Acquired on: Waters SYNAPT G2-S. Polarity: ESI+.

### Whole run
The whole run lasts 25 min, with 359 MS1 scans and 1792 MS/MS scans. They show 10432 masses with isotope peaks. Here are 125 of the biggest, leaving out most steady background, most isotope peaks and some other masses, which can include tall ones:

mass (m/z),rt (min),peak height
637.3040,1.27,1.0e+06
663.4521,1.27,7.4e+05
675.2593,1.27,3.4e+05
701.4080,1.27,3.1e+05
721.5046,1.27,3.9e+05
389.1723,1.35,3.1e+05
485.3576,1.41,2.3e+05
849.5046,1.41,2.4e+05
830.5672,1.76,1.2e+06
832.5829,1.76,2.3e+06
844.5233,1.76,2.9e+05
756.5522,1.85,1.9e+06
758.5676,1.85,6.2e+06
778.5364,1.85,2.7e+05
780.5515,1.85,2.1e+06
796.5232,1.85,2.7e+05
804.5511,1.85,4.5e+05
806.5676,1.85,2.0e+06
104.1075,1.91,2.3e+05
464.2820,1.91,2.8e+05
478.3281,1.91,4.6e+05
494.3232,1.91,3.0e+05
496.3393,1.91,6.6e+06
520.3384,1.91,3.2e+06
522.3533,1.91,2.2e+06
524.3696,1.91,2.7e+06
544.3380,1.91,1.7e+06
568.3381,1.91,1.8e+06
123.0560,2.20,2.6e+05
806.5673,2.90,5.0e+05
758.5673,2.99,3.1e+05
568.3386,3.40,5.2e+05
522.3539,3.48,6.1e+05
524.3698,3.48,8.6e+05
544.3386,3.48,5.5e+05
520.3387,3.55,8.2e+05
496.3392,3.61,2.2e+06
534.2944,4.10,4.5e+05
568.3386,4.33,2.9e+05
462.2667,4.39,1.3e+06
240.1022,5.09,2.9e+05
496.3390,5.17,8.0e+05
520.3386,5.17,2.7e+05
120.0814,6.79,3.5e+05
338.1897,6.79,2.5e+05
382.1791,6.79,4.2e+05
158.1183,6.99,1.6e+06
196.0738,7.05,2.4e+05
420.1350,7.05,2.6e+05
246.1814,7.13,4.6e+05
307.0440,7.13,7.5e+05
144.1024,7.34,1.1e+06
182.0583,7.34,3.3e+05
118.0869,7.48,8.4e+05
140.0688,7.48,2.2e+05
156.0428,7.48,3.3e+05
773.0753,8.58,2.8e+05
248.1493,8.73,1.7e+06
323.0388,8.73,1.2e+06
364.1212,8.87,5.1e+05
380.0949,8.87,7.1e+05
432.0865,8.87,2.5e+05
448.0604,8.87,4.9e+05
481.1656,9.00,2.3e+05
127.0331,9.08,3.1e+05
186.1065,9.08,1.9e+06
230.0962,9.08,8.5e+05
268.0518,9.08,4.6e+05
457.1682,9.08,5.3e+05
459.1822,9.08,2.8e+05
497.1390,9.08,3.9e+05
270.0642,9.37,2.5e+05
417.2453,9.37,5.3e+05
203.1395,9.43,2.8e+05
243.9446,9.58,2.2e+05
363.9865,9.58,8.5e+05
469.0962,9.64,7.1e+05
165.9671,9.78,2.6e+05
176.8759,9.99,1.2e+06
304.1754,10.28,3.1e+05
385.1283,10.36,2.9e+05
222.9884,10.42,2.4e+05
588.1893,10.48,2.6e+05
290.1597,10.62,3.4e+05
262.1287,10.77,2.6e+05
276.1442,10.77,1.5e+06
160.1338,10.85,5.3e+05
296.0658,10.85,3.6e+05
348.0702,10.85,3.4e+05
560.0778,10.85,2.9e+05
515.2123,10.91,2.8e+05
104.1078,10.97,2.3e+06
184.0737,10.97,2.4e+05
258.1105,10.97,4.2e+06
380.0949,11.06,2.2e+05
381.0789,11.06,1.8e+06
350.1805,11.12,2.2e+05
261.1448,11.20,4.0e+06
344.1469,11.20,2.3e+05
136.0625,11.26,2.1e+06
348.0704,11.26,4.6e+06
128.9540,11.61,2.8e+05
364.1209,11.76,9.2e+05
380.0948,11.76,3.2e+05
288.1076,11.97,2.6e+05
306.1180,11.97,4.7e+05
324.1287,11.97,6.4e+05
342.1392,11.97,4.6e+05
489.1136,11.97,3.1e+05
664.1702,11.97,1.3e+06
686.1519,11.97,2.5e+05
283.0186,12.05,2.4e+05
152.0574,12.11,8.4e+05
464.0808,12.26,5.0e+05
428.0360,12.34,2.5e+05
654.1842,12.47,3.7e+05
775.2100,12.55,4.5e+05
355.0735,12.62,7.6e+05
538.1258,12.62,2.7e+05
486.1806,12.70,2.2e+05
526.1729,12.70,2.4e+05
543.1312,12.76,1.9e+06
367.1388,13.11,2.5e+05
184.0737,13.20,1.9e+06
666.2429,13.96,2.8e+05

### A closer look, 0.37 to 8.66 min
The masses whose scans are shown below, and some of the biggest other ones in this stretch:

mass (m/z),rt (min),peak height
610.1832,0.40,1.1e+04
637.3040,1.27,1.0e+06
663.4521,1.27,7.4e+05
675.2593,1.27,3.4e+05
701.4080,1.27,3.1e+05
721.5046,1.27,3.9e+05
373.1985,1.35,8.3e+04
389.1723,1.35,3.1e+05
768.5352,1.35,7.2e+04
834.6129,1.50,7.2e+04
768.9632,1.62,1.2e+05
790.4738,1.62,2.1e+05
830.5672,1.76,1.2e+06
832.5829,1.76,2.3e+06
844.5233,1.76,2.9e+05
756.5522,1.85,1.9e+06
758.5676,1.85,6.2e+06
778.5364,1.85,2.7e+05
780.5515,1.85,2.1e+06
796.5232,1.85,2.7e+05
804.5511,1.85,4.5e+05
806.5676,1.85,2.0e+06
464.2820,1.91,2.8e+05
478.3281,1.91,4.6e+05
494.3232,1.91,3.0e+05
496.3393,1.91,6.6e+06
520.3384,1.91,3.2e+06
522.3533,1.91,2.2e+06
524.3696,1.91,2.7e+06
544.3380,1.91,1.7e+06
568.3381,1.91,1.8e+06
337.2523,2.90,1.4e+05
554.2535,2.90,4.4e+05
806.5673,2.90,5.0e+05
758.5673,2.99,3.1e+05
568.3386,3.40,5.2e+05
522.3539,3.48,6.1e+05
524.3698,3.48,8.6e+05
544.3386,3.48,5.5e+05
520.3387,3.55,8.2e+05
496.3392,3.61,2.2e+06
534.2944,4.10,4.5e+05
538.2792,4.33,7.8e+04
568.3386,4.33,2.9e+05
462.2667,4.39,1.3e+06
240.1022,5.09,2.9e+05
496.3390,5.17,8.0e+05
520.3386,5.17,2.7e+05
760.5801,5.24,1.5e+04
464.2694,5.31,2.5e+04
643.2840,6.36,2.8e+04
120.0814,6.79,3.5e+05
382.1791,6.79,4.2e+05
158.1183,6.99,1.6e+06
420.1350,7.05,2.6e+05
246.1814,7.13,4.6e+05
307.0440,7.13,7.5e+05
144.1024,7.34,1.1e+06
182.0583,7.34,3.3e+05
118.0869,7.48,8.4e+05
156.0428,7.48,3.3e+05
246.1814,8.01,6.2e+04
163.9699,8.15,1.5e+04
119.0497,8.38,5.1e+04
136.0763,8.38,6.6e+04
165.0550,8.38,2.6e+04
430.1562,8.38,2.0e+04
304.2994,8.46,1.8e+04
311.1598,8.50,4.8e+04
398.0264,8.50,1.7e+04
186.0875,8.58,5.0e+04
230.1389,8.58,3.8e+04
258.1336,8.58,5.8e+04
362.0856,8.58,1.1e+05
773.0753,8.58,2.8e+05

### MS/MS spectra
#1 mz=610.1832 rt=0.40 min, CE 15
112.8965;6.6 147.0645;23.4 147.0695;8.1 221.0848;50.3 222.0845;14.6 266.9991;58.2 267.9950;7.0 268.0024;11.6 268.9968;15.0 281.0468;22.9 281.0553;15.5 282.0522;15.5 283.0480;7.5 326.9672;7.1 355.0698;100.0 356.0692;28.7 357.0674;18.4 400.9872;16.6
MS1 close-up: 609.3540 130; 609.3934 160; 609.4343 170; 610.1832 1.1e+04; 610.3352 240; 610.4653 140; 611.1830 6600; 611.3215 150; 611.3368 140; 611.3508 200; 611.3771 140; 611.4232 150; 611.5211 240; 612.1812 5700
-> Reads as siloxane background ion. Estimated probability 0.95.

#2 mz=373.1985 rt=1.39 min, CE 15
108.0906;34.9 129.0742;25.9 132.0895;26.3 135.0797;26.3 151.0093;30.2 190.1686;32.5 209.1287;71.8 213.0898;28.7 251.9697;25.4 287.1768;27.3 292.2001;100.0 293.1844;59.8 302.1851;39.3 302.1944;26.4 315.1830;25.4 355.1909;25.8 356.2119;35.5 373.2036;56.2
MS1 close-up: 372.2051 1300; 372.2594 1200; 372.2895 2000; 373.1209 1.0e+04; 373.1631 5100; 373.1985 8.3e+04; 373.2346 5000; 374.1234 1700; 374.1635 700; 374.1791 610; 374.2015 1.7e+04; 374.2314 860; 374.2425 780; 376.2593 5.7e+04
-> Neutral losses: H2O to 355.1909. No formula scored well. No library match.

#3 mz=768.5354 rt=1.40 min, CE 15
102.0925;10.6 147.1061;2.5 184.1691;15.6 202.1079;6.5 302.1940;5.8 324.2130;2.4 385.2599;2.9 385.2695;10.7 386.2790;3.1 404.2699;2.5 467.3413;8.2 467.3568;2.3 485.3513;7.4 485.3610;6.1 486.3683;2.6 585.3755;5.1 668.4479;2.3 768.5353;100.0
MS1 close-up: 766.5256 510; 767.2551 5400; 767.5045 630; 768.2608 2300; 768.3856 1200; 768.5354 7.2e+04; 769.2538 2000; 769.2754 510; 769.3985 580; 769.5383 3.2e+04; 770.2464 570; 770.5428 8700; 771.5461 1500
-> Small ions: 102.0925 C5H12NO+. No formula scored well. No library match.

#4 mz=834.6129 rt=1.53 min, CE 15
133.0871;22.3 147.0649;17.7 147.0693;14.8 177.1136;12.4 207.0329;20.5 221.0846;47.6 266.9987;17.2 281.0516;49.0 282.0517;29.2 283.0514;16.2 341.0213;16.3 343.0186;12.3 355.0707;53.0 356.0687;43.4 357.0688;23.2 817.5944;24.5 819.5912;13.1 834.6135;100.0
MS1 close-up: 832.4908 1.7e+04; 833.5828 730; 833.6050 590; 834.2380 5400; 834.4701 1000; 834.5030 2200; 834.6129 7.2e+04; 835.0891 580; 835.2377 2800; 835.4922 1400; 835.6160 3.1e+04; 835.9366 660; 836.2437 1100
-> Neutral losses: NH3 to 817.5944. Small ions: 133.0871 C6H13O3+. Often a marker: 133.0871 (polyethylene glycol unit); isomers are possible. No formula scored well. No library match.

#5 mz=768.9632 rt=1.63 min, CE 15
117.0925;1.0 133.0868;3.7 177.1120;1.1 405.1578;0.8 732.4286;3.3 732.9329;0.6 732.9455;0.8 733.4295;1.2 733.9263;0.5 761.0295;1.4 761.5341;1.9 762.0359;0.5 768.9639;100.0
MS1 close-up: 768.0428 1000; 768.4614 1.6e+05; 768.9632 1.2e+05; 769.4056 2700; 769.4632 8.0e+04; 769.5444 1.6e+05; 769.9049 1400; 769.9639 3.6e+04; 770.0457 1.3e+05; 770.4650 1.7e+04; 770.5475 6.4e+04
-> Small ions: 133.0868 C6H13O3+. Often a marker: 133.0868 (polyethylene glycol unit); isomers are possible. No formula scored well. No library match. The spectrum may be mixed.

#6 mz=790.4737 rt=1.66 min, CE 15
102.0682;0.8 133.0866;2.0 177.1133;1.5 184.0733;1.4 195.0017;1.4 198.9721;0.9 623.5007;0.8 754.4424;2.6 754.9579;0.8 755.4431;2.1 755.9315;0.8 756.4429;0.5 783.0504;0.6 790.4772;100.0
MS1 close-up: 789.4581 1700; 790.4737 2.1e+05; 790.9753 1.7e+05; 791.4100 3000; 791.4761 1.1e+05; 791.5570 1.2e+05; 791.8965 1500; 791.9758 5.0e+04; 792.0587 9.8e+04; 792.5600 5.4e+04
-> Neutral losses: H2O + NH3 to 755.4431. Small ions: 133.0866 C6H13O3+. Often a marker: 133.0866 (polyethylene glycol unit); isomers are possible. No formula scored well. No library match.

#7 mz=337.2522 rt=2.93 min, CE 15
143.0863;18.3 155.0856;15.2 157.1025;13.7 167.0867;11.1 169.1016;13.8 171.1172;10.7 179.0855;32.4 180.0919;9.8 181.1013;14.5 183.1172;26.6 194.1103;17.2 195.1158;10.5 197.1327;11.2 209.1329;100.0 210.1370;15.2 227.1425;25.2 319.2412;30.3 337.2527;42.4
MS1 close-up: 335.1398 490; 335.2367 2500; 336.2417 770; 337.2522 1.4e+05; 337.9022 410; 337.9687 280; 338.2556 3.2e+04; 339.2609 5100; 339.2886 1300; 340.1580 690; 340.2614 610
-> Ion formula C24H33O+; adduct and structure open. May be an in-source fragment. Estimated probability 0.91.

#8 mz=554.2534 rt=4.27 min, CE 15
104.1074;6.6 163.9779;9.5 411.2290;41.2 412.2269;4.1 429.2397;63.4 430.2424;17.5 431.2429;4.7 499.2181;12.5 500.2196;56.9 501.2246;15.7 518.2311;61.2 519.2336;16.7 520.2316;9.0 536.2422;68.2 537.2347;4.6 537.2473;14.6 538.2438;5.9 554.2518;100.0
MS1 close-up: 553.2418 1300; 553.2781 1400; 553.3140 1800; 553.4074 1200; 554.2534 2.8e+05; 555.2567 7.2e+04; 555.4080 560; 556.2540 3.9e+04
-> Formula only (level 4): C27H32FN7O5, [M+H]+.

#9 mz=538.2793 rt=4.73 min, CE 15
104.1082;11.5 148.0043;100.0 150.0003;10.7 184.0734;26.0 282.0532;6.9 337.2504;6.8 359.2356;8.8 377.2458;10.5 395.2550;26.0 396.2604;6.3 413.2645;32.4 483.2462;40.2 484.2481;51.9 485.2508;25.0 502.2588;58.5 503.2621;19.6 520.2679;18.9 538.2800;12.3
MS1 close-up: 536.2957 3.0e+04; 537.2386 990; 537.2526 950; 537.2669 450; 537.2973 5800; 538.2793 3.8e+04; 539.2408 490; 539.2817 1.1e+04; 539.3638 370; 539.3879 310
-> Tentatively Taurocholic acid, CC(CCC(=O)NCCS(=O)(=O)O)C1CCC2C3C(O)CC4CC(O)CCC4(C)C3CC(O)C12C or a related isomer (C26H45NO7S, [M+Na]+). Estimated probability 0.66. Likely class: Steroids and steroid derivatives.

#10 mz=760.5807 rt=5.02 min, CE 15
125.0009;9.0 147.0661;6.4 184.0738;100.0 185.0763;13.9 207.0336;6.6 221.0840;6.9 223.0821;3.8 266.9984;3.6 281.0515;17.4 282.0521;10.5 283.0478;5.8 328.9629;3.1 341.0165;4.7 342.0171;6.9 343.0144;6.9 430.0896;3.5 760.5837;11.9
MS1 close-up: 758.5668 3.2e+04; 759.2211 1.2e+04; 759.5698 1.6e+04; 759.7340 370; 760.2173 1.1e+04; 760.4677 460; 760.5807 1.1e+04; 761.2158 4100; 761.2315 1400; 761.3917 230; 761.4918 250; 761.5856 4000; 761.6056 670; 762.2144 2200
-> Probably PC 34:1, C42H82NO8P, as [M+H]+. Estimated probability 0.83. The spectrum may be mixed.

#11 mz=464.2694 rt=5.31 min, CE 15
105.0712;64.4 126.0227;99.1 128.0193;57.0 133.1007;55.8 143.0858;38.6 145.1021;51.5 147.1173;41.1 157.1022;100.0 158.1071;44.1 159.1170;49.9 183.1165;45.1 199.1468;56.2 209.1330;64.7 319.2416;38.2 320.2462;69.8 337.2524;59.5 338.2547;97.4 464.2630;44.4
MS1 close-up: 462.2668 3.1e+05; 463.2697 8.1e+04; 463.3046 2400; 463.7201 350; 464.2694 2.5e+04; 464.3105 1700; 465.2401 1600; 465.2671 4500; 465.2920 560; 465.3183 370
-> Small ions: 159.1170 C12H15+, 157.1022 C12H13+, 147.1173 C11H15+, 145.1021 C11H13+, 105.0712 C8H9+. No formula scored well. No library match.

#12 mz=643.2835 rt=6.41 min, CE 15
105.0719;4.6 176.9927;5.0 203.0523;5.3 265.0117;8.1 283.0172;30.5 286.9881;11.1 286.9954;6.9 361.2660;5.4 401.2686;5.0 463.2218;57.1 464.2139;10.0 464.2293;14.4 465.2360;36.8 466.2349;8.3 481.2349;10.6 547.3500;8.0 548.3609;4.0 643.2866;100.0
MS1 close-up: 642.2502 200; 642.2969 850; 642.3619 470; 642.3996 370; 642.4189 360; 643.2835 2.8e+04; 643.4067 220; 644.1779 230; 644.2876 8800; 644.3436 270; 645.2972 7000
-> Neutral losses: C6H10O5 to 481.2349, C6H12O6 to 463.2218. Ion formula C29H49NaO12P+; adduct and structure open.

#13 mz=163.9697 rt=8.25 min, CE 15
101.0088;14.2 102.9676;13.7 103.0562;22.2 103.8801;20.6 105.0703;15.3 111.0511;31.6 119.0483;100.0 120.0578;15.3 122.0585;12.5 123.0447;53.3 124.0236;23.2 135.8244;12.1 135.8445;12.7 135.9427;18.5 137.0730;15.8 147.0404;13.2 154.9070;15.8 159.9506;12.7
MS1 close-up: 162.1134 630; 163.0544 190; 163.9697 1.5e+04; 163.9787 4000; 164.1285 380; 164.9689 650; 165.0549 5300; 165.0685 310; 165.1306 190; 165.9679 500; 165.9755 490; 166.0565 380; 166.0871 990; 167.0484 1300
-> No formula scored well. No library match.

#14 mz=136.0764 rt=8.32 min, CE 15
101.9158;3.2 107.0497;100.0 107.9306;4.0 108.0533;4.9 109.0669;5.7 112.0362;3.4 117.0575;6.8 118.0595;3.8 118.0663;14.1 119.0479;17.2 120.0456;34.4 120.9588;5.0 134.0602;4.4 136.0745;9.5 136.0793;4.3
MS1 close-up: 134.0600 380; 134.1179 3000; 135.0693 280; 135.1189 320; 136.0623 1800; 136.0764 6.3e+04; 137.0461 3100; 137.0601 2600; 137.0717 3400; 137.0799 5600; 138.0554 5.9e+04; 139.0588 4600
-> Neutral losses: H2O to 118.0663. Small ions: 118.0663 C8H8N+, 107.0497 C7H7O+. No formula scored well. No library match.

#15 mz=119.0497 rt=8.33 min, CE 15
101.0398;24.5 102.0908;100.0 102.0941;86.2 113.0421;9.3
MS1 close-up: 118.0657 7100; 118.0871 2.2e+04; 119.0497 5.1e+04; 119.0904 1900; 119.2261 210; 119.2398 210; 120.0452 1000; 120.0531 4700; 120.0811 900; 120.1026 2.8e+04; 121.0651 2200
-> Neutral losses: H2O to 101.0398. Ion formula C8H7O+; adduct and structure open. May be an in-source fragment. Much of the strong signal is not assigned to this ion.

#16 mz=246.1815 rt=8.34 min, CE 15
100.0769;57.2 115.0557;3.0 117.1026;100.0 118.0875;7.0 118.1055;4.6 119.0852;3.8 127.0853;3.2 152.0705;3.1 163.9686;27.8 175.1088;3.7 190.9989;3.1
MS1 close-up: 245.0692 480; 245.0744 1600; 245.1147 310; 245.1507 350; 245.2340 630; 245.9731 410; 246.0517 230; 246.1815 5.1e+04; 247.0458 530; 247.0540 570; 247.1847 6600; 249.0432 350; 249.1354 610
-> Small ions: 118.0875 C5H12NO2+, 117.1026 C5H13N2O+, 100.0769 C5H10NO+. Ranked ion formulas (unconfirmed): C11H24N3O3+, score 0.11. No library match.

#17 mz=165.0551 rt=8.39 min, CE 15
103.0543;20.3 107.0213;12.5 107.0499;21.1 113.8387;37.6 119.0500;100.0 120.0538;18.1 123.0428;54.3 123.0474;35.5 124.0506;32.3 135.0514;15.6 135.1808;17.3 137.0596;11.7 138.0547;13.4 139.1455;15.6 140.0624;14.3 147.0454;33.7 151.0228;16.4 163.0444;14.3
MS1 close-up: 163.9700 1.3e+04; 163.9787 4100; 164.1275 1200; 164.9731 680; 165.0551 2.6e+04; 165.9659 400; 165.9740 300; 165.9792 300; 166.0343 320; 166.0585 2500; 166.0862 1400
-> Neutral losses: H2O to 147.0454, CH2O2 to 119.0500. Best ion formula, uncertain: C9H9O3+.

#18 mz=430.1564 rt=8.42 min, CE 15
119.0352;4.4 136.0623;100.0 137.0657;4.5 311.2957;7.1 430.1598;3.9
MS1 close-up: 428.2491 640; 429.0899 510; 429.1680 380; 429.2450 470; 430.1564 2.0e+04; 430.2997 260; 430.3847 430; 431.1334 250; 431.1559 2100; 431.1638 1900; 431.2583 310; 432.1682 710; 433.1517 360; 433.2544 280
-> C16H24N5O9+; most likely C16H23N5O9 as [M+H]+. No structure assigned. Estimated probability 0.95. Likely class: Purine nucleosides.
Ranked candidates for C16H23N5O9 [M+H]+: Nc1ncnc2c1ncn2C1OC(CO)C(OC2OC(CO)C(O)C(O)C2O)C1O 0.22; Nc1ncnc2c1ncn2C1OC(COC2OC(CO)C(O)C(O)C2O)C(O)C1O (in silico) 0.13; something else 0.65

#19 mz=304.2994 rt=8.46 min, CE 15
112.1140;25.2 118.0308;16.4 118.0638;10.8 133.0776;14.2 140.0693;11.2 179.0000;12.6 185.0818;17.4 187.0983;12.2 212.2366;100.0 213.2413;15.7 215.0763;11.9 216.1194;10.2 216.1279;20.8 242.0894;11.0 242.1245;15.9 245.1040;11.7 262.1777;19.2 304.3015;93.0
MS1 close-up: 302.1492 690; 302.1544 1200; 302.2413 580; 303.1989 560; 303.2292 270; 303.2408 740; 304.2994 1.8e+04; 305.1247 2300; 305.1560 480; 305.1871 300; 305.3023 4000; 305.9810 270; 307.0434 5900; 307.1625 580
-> Best ion formula, uncertain: C21H38N+. Much of the strong signal is not assigned to this ion.

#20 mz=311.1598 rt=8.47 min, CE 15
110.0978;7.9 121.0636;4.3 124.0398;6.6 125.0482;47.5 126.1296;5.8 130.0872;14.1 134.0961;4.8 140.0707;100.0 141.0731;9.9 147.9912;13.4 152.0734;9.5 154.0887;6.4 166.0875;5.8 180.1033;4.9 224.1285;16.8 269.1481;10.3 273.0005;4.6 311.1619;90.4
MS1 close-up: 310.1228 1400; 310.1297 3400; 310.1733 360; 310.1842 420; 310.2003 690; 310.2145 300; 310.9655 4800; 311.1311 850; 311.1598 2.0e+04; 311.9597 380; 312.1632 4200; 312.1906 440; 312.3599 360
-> C15H23N2O5+; most likely C15H22N2O5 as [M+H]+. No structure assigned. Estimated probability 0.84. Likely class: Carboxylic acids and derivatives.

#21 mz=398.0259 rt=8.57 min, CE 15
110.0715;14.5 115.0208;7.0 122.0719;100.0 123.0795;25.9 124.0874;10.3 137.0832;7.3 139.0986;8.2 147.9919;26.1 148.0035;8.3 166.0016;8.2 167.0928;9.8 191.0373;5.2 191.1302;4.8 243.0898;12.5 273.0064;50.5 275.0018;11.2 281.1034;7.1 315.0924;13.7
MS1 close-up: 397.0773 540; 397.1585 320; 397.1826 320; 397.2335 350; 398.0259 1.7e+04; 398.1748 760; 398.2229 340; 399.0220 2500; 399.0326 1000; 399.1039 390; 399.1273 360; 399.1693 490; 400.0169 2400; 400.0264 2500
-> Small ions: 124.0874 C6H10N3+, 122.0719 C6H8N3+, 110.0715 C5H8N3+. No formula scored well. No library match.

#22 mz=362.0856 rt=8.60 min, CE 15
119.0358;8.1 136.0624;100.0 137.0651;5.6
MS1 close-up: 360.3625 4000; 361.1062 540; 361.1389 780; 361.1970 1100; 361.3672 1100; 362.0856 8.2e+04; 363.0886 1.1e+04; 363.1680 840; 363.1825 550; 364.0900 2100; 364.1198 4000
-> C11H17N5O7P+; most likely C11H16N5O7P as [M+H]+. No structure assigned. Estimated probability 0.74.
Ranked candidates for C11H16N5O7P [M+H]+: COP(=O)(O)OCC1OC(n2cnc3c(N)ncnc32)C(O)C1O 0.07; 2'-O-methyladenosine 5'-monophosphate, COC1C(O)C(COP(=O)(O)O)OC1n1cnc2c(N)ncnc21 0.06; Nc1ncnc2c1ncn2C1OC(C(O)CP(=O)(O)O)C(O)C1O 0.03; something else 0.84

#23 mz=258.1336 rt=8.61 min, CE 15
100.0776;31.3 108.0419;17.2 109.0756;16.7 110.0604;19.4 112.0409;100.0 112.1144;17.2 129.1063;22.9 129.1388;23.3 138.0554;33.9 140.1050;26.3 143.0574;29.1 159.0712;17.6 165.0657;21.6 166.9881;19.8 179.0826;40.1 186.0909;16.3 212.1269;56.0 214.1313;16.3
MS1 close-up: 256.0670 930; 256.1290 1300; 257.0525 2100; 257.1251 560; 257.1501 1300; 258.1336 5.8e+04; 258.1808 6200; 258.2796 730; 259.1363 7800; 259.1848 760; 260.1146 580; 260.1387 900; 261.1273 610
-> Best ion formula, uncertain: C12H20NO5+. This ion alone may not settle the call. Much of the strong signal is not assigned to this ion.

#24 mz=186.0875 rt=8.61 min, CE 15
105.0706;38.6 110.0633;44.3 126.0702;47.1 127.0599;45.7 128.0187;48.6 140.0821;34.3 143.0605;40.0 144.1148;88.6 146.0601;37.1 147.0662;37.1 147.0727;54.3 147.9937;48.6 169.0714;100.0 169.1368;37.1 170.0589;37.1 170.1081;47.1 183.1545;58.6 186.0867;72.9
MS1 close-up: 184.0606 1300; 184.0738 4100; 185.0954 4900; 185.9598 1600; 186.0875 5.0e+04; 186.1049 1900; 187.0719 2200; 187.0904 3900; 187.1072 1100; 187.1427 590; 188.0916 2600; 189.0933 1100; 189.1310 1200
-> Neutral losses: CH2O2 to 140.0821. Small ions: 140.0821 C6H10N3O+. No formula scored well. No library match.

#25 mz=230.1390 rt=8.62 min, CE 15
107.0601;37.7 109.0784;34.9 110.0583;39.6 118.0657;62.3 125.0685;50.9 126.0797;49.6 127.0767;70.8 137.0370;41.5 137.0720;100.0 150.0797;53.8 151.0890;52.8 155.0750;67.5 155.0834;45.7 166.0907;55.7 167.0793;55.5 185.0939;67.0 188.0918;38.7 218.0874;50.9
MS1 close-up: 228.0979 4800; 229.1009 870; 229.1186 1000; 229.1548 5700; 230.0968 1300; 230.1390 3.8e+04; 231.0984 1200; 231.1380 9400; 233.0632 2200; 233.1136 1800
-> Best ion formula, uncertain: C11H20NO4+. This ion alone may not settle the call. Much of the strong signal is not assigned to this ion.

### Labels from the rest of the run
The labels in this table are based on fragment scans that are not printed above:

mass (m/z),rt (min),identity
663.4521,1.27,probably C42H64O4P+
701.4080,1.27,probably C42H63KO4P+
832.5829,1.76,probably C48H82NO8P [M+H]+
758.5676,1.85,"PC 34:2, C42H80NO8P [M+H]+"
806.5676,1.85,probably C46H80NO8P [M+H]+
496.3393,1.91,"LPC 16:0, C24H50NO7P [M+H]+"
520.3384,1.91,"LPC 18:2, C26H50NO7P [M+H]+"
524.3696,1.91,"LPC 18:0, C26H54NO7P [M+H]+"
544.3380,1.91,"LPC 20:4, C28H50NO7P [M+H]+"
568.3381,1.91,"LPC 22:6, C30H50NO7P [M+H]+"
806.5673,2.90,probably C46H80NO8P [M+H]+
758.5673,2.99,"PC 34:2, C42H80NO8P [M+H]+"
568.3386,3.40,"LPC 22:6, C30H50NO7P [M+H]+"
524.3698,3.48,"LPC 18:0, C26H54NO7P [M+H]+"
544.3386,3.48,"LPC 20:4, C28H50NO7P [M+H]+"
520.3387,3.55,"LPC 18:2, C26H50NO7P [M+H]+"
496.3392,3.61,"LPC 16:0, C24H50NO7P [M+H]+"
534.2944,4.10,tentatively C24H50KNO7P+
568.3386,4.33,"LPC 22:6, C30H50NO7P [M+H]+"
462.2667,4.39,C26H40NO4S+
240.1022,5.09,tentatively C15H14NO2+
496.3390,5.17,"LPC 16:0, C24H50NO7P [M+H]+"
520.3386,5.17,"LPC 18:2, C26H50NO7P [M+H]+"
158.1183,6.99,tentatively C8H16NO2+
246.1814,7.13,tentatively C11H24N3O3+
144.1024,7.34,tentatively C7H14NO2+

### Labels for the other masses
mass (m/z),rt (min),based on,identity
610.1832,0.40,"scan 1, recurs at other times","probably a siloxane background ion (perhaps background, or a peak's tail)"
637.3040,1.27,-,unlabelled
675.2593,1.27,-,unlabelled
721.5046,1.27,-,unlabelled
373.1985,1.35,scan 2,unlabelled
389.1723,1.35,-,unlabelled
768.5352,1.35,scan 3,unlabelled
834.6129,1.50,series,"likely a PEG-type polymer or detergent, in a series with steps of C2H4O"
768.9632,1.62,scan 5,unlabelled
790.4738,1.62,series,"likely a PEG-type polymer or detergent, in a series with steps of C2H4O"
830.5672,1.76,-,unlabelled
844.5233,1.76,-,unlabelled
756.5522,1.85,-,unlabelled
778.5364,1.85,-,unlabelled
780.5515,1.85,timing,probably [M+Na]+ of the molecule that gives 758.5676 (PC 34:2)
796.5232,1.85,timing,probably [M+K]+ of the molecule that gives 758.5676 (PC 34:2)
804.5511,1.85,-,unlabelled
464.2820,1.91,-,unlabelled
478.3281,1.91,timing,probably [M+H-H2O]+ of the molecule that gives 496.3393 (LPC 16:0)
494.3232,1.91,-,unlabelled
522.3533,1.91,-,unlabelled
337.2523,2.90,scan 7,probably C24H33O+
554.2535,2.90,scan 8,probably C27H32FN7O5 [M+H]+
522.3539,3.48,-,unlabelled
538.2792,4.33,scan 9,"tentatively Taurocholic acid or an isomer, C26H45NO7S [M+Na]+"
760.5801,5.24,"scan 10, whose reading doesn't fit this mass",unlabelled
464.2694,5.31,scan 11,unlabelled
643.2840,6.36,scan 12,probably C29H49NaO12P+
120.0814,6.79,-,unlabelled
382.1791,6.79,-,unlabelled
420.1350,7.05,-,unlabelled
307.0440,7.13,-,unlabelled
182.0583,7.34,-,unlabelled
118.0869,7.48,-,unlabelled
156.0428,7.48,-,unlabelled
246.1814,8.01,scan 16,unlabelled
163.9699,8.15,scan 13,unlabelled
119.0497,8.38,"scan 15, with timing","C8H7O+, probably an in-source fragment of the molecule that gives 165.0550 (tentatively C9H9O3+)"
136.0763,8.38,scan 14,unlabelled
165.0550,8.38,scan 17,tentatively C9H9O3+
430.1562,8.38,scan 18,probably C16H23N5O9 [M+H]+
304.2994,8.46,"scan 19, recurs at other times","tentatively C21H38N+ (the spectrum may be mixed) (perhaps background, or a peak's tail)"
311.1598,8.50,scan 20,probably C15H22N2O5 [M+H]+
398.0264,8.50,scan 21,unlabelled
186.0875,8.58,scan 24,unlabelled
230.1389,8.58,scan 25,tentatively C11H20NO4+ (the spectrum may be mixed)
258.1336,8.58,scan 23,tentatively C12H20NO5+ (the spectrum may be mixed)
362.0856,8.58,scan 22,probably C11H16N5O7P [M+H]+
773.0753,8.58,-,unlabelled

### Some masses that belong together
- At 1.85 min, 3 masses probably come from one molecule, PC 34:2 (C42H80NO8P): 758.5676 [M+H]+, 780.5515 [M+Na]+ and 796.5232 [M+K]+.
- At 1.91 min, 2 masses probably come from one molecule, LPC 16:0 (C24H50NO7P): 496.3393 [M+H]+ and 478.3281 [M+H-H2O]+.